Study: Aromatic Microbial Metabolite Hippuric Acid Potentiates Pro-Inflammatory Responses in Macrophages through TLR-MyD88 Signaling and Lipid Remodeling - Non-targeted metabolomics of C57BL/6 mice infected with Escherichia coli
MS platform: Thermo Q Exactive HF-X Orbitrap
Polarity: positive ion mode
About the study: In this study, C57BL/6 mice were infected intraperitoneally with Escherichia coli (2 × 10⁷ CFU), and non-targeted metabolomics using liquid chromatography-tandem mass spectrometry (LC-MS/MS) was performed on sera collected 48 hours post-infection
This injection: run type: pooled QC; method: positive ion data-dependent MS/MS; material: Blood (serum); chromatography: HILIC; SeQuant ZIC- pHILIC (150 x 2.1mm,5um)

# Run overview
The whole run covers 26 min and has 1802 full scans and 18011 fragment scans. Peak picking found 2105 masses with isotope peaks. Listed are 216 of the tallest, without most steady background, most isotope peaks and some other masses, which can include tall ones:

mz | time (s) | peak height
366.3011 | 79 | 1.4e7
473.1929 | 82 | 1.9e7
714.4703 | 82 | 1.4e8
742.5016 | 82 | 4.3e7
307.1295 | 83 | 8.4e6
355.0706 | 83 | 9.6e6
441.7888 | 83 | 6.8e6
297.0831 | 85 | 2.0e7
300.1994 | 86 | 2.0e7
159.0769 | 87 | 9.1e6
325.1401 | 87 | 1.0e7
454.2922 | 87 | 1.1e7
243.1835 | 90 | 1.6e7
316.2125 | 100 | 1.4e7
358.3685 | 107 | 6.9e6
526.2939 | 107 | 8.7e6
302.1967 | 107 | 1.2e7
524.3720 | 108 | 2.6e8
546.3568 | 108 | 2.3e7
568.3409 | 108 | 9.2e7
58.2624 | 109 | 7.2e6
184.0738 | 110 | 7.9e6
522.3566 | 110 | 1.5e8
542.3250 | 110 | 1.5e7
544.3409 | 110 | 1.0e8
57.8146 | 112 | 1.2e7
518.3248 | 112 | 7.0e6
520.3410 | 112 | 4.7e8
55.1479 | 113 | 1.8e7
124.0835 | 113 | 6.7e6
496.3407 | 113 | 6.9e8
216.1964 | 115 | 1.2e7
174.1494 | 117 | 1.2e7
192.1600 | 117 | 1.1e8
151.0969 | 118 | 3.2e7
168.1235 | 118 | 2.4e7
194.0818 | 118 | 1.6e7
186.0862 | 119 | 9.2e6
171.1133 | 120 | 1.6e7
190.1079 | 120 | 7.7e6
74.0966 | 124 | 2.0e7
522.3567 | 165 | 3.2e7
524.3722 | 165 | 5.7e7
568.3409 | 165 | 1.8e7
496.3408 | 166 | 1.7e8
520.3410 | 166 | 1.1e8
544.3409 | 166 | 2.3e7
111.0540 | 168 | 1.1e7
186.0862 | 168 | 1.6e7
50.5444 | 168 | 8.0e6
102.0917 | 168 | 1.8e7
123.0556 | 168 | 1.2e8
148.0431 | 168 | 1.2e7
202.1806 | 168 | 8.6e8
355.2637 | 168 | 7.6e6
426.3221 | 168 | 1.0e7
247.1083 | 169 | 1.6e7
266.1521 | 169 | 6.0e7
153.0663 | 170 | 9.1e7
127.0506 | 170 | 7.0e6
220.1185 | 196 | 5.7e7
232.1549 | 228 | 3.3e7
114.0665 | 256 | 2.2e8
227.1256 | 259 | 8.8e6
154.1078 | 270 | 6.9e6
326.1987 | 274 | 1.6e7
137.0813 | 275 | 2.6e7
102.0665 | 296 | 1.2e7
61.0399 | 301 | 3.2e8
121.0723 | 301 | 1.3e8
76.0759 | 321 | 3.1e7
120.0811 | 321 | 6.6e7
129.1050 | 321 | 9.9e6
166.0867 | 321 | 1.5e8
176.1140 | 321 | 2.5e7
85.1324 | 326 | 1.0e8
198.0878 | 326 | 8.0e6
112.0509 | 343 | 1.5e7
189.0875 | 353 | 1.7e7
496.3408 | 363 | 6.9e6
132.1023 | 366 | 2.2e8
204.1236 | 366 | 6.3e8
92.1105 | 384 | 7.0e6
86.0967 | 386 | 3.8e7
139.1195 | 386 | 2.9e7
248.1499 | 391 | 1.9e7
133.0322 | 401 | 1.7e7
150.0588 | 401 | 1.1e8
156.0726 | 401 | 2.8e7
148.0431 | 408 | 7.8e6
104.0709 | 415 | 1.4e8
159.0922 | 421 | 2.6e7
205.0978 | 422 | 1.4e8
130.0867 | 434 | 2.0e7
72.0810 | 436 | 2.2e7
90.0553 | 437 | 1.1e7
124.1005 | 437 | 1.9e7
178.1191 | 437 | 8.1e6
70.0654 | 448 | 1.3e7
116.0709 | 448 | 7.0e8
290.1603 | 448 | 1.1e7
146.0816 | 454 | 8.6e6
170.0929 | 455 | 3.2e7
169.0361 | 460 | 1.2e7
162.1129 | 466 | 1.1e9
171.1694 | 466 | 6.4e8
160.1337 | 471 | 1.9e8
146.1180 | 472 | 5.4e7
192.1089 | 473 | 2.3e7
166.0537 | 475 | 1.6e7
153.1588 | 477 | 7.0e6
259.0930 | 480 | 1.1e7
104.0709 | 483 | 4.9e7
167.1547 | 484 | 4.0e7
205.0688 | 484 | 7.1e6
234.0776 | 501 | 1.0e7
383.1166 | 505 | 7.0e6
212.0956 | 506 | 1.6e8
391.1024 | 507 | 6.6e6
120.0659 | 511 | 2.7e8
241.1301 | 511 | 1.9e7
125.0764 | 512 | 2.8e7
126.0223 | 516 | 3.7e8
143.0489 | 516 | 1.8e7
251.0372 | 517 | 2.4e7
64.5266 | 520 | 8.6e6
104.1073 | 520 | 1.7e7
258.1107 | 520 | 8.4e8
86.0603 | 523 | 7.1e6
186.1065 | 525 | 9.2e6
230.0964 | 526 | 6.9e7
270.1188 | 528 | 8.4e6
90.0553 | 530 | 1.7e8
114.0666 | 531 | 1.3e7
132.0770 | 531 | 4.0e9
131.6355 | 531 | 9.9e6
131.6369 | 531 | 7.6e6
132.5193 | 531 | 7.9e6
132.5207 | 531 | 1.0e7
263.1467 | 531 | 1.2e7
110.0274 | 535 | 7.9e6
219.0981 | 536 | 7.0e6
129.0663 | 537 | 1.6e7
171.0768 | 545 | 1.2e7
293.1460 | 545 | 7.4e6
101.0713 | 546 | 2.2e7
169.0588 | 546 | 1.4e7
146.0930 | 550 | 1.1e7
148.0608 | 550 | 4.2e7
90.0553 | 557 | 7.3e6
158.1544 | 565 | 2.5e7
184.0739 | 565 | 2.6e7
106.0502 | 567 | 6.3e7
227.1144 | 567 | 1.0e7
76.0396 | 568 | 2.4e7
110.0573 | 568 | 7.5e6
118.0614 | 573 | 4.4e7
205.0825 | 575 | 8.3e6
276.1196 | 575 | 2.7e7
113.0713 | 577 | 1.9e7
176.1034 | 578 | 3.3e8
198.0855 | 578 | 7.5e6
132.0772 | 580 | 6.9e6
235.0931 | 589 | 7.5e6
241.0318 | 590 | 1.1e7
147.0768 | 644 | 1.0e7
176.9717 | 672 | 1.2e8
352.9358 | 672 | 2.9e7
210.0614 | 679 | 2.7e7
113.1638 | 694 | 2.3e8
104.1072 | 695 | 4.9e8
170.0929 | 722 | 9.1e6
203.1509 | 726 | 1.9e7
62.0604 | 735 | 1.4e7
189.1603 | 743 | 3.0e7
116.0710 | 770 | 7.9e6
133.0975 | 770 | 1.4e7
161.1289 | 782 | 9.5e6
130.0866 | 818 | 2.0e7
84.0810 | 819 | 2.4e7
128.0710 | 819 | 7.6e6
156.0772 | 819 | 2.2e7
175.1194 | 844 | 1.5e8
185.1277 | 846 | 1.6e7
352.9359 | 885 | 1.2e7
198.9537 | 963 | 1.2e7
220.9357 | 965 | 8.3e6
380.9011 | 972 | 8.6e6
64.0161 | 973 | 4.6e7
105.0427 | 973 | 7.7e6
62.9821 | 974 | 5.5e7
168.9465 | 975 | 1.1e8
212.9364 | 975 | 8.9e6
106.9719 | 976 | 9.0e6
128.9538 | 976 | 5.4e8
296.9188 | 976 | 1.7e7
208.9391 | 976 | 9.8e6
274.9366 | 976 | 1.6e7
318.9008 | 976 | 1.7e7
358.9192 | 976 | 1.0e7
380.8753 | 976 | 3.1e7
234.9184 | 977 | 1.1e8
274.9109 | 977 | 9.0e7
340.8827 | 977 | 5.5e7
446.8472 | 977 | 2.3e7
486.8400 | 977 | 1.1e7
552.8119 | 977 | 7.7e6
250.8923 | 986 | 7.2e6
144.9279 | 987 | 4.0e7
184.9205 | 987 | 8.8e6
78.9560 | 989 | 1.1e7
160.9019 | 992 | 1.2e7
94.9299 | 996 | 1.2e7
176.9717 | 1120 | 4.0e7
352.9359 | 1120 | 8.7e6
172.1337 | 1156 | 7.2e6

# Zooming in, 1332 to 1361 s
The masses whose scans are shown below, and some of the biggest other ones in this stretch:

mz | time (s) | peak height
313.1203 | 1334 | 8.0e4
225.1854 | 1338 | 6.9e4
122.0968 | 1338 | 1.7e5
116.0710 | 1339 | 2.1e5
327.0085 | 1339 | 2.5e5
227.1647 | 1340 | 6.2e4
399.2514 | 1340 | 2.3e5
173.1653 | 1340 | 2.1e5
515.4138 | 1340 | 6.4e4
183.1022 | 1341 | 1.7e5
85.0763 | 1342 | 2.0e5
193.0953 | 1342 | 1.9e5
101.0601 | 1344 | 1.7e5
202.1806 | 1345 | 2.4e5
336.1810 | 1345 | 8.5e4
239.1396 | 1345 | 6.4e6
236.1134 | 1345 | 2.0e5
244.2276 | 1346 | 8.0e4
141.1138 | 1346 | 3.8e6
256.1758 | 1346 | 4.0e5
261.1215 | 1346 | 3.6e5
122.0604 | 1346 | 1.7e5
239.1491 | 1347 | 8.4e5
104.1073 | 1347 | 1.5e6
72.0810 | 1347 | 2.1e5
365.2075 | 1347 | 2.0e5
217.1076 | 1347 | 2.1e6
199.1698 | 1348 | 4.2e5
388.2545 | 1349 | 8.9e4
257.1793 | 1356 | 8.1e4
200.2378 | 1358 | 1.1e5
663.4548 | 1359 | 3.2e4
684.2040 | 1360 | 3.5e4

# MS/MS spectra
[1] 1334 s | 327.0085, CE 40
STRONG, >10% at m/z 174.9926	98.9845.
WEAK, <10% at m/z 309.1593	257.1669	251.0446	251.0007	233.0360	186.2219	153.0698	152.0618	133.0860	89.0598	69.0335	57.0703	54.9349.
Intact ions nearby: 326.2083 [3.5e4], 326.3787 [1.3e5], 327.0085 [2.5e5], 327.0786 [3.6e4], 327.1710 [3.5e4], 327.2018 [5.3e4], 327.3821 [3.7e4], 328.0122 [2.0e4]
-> Best ion formula, uncertain: C9H19Cl3O4P+. Confidence 0.88. Class: Organic phosphoric acids and derivatives.

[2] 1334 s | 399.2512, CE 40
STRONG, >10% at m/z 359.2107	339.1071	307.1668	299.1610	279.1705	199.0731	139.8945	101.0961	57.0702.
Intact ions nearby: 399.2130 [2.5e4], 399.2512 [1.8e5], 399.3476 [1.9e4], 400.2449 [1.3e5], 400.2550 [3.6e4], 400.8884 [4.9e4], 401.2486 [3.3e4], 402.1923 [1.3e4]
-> Tentatively Tri(butoxyethyl)phosphate, CCCCOCCOP(=O)(OCCOCCCC)OCCOCCCC (C18H39O7P, [M+H]+).

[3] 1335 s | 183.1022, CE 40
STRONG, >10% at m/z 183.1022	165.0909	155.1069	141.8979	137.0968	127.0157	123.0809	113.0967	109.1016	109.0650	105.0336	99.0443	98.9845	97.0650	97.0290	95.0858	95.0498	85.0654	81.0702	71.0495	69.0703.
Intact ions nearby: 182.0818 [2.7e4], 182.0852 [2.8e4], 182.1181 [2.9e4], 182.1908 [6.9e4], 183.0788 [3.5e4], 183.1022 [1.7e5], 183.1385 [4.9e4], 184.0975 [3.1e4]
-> Ion formula C10H15O3+; adduct and structure open. Confidence 1.00. The spectrum may be mixed.

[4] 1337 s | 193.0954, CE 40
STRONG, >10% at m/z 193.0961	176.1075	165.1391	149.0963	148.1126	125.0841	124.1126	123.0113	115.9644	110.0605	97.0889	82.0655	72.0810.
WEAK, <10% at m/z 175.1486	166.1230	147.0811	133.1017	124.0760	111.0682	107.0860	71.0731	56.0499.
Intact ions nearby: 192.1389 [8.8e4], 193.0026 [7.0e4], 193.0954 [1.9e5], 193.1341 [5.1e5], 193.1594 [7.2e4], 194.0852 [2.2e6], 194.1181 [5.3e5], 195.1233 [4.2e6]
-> Ion formula C8H14N2NaO2+; adduct and structure open. This ion alone may not settle the call. The spectrum may be mixed.

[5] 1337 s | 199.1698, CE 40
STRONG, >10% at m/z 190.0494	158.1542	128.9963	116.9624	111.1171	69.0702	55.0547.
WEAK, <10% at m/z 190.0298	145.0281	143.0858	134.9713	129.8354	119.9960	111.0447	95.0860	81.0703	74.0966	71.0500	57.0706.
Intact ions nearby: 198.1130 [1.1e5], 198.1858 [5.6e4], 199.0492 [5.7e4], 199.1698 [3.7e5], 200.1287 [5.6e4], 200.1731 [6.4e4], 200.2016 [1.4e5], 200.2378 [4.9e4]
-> Ion formula C12H23O2+; adduct and structure open. Confidence 1.00.

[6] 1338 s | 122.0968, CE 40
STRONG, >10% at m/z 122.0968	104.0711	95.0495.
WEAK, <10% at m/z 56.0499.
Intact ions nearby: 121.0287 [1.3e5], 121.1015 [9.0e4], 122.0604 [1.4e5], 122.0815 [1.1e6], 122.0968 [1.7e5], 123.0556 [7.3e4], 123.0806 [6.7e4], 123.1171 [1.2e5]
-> Best ion formula, uncertain: C8H12N+. The spectrum may be mixed.

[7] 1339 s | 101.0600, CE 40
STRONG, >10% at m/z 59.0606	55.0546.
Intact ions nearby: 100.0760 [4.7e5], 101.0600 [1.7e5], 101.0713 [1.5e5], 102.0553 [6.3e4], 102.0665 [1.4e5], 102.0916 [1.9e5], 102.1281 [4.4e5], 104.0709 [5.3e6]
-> C5H9O2+; most likely C5H8O2 as [M+H]+. No structure assigned. The spectrum may be mixed.

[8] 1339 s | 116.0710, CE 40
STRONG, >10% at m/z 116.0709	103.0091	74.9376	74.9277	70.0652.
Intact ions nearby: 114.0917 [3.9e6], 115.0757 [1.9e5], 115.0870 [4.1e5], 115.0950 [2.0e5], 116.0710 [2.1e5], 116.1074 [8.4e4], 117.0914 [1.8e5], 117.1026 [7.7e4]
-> C5H10NO2+; most likely C5H9NO2 as [M+H]+. No structure assigned.

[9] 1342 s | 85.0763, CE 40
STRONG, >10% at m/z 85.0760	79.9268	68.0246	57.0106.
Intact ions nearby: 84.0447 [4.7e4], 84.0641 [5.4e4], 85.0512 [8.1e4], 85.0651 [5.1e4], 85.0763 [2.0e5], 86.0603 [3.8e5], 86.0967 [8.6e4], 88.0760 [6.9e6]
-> Best ion formula, uncertain: C4H9N2+.

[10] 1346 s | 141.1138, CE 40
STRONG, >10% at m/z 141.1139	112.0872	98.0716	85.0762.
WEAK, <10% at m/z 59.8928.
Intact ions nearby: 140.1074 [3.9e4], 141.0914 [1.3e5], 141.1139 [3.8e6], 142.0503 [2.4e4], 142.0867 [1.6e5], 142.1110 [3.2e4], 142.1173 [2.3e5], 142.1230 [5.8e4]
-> [M+H]+ of C6H12N4; a weak lead is Methenamine, C1N2CN3CN1CN(C2)C3 or something close to it. Confidence 0.63.
Chance of each structure for C6H12N4 [M+H]+: Methenamine, C1N2CN3CN1CN(C2)C3 (0.30); 1,3,5-triazatricyclo[3.3.1.03,7]nonan-7-amine, NC12CN3CN(CN1C3)C2 (0.05); 1,2,3,4,5,6,7,8-octahydropyrazino[2,3-b]pyrazine, C1CNC2=C(N1)NCCN2 (0.05); something else (0.60)

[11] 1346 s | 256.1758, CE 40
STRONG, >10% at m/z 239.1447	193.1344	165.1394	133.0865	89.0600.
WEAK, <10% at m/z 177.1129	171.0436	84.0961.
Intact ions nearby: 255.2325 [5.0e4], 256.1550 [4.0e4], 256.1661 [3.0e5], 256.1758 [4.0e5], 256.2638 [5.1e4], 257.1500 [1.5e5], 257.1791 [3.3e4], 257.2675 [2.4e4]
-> Best ion formula, uncertain: C10H26NO6+. The call may need more than this one scan. Much of the strong signal is not assigned to this ion. The spectrum may be mixed.

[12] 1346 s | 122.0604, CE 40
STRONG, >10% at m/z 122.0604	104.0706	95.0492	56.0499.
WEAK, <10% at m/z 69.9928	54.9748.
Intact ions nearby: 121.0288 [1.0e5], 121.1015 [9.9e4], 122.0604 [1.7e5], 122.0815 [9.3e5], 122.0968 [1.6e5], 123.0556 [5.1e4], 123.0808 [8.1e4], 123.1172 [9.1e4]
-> C7H8NO+; most likely C7H7NO as [M+H]+. No structure assigned. The spectrum may be mixed.

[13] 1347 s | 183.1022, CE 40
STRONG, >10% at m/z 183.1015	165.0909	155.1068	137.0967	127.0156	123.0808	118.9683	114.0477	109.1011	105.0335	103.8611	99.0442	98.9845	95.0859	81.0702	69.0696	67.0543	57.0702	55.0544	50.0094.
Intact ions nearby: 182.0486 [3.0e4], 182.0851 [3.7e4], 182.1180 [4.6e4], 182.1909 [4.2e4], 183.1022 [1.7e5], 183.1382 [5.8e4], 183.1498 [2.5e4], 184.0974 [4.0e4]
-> Ion formula C10H15O3+; adduct and structure open. Confidence 1.00. The spectrum may be mixed.

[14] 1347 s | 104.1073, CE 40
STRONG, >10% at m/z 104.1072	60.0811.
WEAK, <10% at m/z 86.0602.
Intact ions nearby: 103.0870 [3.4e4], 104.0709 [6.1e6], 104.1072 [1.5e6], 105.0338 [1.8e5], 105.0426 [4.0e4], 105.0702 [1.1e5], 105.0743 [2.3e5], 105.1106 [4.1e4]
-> Likely Choline, C[N+](C)(C)CCO or a close isomer (C5H14NO, [M]+). Confidence 0.84. Class: Organonitrogen compounds. The spectrum may be mixed.
Chance of each structure for C5H14NO [M]+: Choline, C[N+](C)(C)CCO (0.45); something else (0.55)

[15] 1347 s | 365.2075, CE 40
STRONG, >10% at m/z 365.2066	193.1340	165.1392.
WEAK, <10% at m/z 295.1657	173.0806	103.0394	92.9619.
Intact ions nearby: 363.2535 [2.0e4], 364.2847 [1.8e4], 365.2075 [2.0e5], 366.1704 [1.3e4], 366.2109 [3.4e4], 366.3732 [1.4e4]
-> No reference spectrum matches. Candidate ion formulas, none certain: C19H29N2O5+, score 0.73. Low-mass fragments fit 165.1392 C10H17N2+, 103.0394 C4H7O3+.

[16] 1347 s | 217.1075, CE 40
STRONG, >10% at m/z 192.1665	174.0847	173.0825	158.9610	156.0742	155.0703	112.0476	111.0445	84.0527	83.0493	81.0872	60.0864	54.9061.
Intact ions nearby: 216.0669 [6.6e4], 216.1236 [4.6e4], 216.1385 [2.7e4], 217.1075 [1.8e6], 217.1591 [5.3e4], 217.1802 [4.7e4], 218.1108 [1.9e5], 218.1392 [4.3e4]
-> Ion formula C10H17O5+; adduct and structure open. This ion alone may not settle the call. Much of the strong signal is not assigned to this ion.

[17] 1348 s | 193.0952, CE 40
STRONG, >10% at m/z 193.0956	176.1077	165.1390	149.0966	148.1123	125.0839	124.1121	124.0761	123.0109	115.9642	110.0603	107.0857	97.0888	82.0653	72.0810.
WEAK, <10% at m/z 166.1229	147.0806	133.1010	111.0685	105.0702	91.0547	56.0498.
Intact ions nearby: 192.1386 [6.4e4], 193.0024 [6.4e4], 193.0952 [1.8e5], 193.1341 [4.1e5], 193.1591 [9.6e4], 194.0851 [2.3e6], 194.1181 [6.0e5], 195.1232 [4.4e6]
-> Ion formula C8H14N2NaO2+; adduct and structure open. This ion alone may not settle the call. The spectrum may be mixed.

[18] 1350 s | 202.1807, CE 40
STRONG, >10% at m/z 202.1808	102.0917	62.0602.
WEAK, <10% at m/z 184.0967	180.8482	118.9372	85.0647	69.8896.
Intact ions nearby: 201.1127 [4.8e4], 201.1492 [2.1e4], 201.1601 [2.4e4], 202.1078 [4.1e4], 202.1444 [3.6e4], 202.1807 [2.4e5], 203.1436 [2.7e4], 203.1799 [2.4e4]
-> [M+H]+ of C11H23NO2; a weak lead is 4-Hydroxy-1-(2-hydroxyethyl)-2,2,6,6-tetramethylpiperidine, CC1(C)CC(O)CC(C)(C)N1CCO or something close to it. Confidence 0.51. Class: Piperidines.
Chance of each structure for C11H23NO2 [M+H]+: 4-Hydroxy-1-(2-hydroxyethyl)-2,2,6,6-tetramethylpiperidine, CC1(C)CC(O)CC(C)(C)N1CCO (0.38); 1-(2-hydroxyethyl)-2,2,5,6-tetramethylpiperidin-4-ol, CC1C(O)CC(C)(C)N(CCO)C1C (0.04); 1-(2-hydroxyethyl)-2,2,5,5-tetramethylpiperidin-4-ol, CC1(C)CN(CCO)C(C)(C)CC1O (0.04); something else (0.54)

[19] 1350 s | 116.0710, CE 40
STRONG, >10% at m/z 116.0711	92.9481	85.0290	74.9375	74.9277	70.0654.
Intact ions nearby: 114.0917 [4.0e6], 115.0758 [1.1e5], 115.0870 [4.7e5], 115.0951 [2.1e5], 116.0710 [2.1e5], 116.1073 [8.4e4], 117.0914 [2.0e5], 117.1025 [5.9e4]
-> C5H10NO2+; most likely C5H9NO2 as [M+H]+. No structure assigned.

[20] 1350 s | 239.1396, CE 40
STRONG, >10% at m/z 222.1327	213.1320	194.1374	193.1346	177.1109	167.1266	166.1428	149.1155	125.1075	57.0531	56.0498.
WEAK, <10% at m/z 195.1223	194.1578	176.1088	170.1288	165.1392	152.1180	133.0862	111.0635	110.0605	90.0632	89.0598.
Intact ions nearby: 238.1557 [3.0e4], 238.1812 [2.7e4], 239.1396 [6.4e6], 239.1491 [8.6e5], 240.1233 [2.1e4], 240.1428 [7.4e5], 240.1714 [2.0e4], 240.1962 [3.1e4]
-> Best ion formula, uncertain: C12H19N2O3+. This ion alone may not settle the call. Much of the strong signal is not assigned to this ion.

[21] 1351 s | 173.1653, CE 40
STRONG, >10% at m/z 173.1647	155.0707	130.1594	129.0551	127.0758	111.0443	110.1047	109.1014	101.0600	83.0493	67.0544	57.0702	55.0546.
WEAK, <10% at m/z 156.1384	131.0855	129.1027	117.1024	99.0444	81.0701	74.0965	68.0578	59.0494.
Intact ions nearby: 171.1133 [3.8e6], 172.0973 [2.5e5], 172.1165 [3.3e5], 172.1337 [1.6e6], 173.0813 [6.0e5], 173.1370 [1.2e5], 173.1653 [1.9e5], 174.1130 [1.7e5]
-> C9H21N2O+; most likely C9H20N2O as [M+H]+. No structure assigned. The spectrum may be mixed.

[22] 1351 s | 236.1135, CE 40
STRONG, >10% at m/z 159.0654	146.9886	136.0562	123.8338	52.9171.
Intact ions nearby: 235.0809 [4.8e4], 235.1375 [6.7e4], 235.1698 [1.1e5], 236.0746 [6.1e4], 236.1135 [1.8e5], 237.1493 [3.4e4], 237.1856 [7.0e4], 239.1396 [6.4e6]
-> [M+NH4]+ of C9H14O6; a weak lead is triacetin, CC(=O)OCC(COC(C)=O)OC(C)=O or something close to it.

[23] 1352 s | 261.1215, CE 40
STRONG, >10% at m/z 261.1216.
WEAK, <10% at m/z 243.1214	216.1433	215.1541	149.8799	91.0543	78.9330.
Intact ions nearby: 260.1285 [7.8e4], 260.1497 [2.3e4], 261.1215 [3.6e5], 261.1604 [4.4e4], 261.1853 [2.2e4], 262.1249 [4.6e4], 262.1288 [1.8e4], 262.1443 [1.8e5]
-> Best ion formula, uncertain: C12H18N2NaO3+.

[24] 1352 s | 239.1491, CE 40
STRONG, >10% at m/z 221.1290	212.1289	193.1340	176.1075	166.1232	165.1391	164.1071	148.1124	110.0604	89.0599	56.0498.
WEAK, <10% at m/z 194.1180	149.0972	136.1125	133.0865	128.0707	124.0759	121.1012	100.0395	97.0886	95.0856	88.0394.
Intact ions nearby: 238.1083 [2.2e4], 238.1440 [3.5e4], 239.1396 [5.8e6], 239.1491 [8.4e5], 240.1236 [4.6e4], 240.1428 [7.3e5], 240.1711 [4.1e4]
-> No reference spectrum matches. No confident formula. Low-mass fragments fit 165.1391 C10H17N2+, 164.1071 C10H14NO+, 110.0604 C6H8NO+, 89.0599 C4H9O2+, 56.0498 C3H6N+. The spectrum may be mixed.

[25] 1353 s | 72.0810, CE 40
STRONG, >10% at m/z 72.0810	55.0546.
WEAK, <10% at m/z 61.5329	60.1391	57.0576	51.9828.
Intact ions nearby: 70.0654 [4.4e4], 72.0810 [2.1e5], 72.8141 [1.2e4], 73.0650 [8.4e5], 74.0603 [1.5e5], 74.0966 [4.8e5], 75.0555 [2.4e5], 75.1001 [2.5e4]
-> Ion formula C4H10N+; adduct and structure open. Confidence 1.00.

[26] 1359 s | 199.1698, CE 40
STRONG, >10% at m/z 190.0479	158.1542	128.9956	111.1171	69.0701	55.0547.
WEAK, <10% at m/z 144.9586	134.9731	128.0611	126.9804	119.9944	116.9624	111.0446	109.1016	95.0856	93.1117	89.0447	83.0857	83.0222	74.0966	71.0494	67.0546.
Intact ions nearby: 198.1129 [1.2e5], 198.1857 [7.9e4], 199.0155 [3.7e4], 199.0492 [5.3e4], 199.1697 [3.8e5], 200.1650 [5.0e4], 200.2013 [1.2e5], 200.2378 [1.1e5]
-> Ion formula C12H23O2+; adduct and structure open. Confidence 1.00.

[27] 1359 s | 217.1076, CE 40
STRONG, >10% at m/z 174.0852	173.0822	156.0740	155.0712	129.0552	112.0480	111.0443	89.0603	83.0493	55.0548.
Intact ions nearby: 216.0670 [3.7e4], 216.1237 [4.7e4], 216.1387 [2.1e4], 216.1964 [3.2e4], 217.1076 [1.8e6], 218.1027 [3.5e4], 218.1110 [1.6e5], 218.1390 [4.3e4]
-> Ion formula C10H17O5+; adduct and structure open. This ion alone may not settle the call. Much of the strong signal is not assigned to this ion.

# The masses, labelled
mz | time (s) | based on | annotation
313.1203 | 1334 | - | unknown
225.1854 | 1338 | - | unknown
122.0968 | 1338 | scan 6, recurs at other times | tentatively C8H12N+ (the spectrum may be mixed) (perhaps background, or a peak's tail)
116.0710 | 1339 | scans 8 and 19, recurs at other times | probably C5H9NO2 [M+H]+ (perhaps background, or a peak's tail)
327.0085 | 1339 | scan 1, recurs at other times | tentatively C9H19Cl3O4P+ (perhaps background, or a peak's tail)
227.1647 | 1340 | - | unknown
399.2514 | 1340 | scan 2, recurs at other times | tentatively Tri(butoxyethyl)phosphate, C18H39O7P [M+H]+, usually a lab contaminant (perhaps background, or a peak's tail)
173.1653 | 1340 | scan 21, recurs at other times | probably C9H20N2O [M+H]+ (the spectrum may be mixed) (perhaps background, or a peak's tail)
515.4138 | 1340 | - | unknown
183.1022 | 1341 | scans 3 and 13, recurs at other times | C10H15O3+ (the spectrum may be mixed) (perhaps background, or a peak's tail)
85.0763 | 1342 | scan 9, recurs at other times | tentatively C4H9N2+ (perhaps background, or a peak's tail)
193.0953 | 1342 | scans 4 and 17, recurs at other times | probably C8H14N2NaO2+ (the spectrum may be mixed) (perhaps background, or a peak's tail)
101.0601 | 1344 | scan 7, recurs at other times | probably C5H8O2 [M+H]+ (the spectrum may be mixed) (perhaps background, or a peak's tail)
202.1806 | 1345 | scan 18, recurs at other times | tentatively 4-Hydroxy-1-(2-hydroxyethyl)-2,2,6,6-tetramethylpiperidine or an isomer, C11H23NO2 [M+H]+, usually a lab contaminant (perhaps background, or a peak's tail)
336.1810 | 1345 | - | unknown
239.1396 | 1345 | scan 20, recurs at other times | tentatively C12H19N2O3+ (the spectrum may be mixed) (perhaps background, or a peak's tail)
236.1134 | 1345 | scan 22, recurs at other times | tentatively triacetin or an isomer, C9H14O6 [M+NH4]+ (perhaps background, or a peak's tail)
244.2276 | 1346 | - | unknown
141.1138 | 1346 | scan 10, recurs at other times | tentatively Methenamine or an isomer, C6H12N4 [M+H]+, usually a lab contaminant (perhaps background, or a peak's tail)
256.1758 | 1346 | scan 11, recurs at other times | tentatively C10H26NO6+ (the spectrum may be mixed) (perhaps background, or a peak's tail)
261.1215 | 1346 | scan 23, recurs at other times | tentatively C12H18N2NaO3+ (perhaps background, or a peak's tail)
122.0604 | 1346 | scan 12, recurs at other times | probably C7H7NO [M+H]+ (the spectrum may be mixed) (perhaps background, or a peak's tail)
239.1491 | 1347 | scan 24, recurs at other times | unknown (perhaps background, or a peak's tail)
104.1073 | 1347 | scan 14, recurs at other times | likely Choline or an isomer, C5H14NO [M]+ (the spectrum may be mixed) (perhaps background, or a peak's tail)
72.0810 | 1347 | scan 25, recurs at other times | C4H10N+ (perhaps background, or a peak's tail)
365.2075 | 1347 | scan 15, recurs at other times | unknown (perhaps background, or a peak's tail)
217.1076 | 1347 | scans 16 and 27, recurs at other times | probably C10H17O5+ (the spectrum may be mixed) (perhaps background, or a peak's tail)
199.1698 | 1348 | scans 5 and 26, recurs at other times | C12H23O2+ (perhaps background, or a peak's tail)
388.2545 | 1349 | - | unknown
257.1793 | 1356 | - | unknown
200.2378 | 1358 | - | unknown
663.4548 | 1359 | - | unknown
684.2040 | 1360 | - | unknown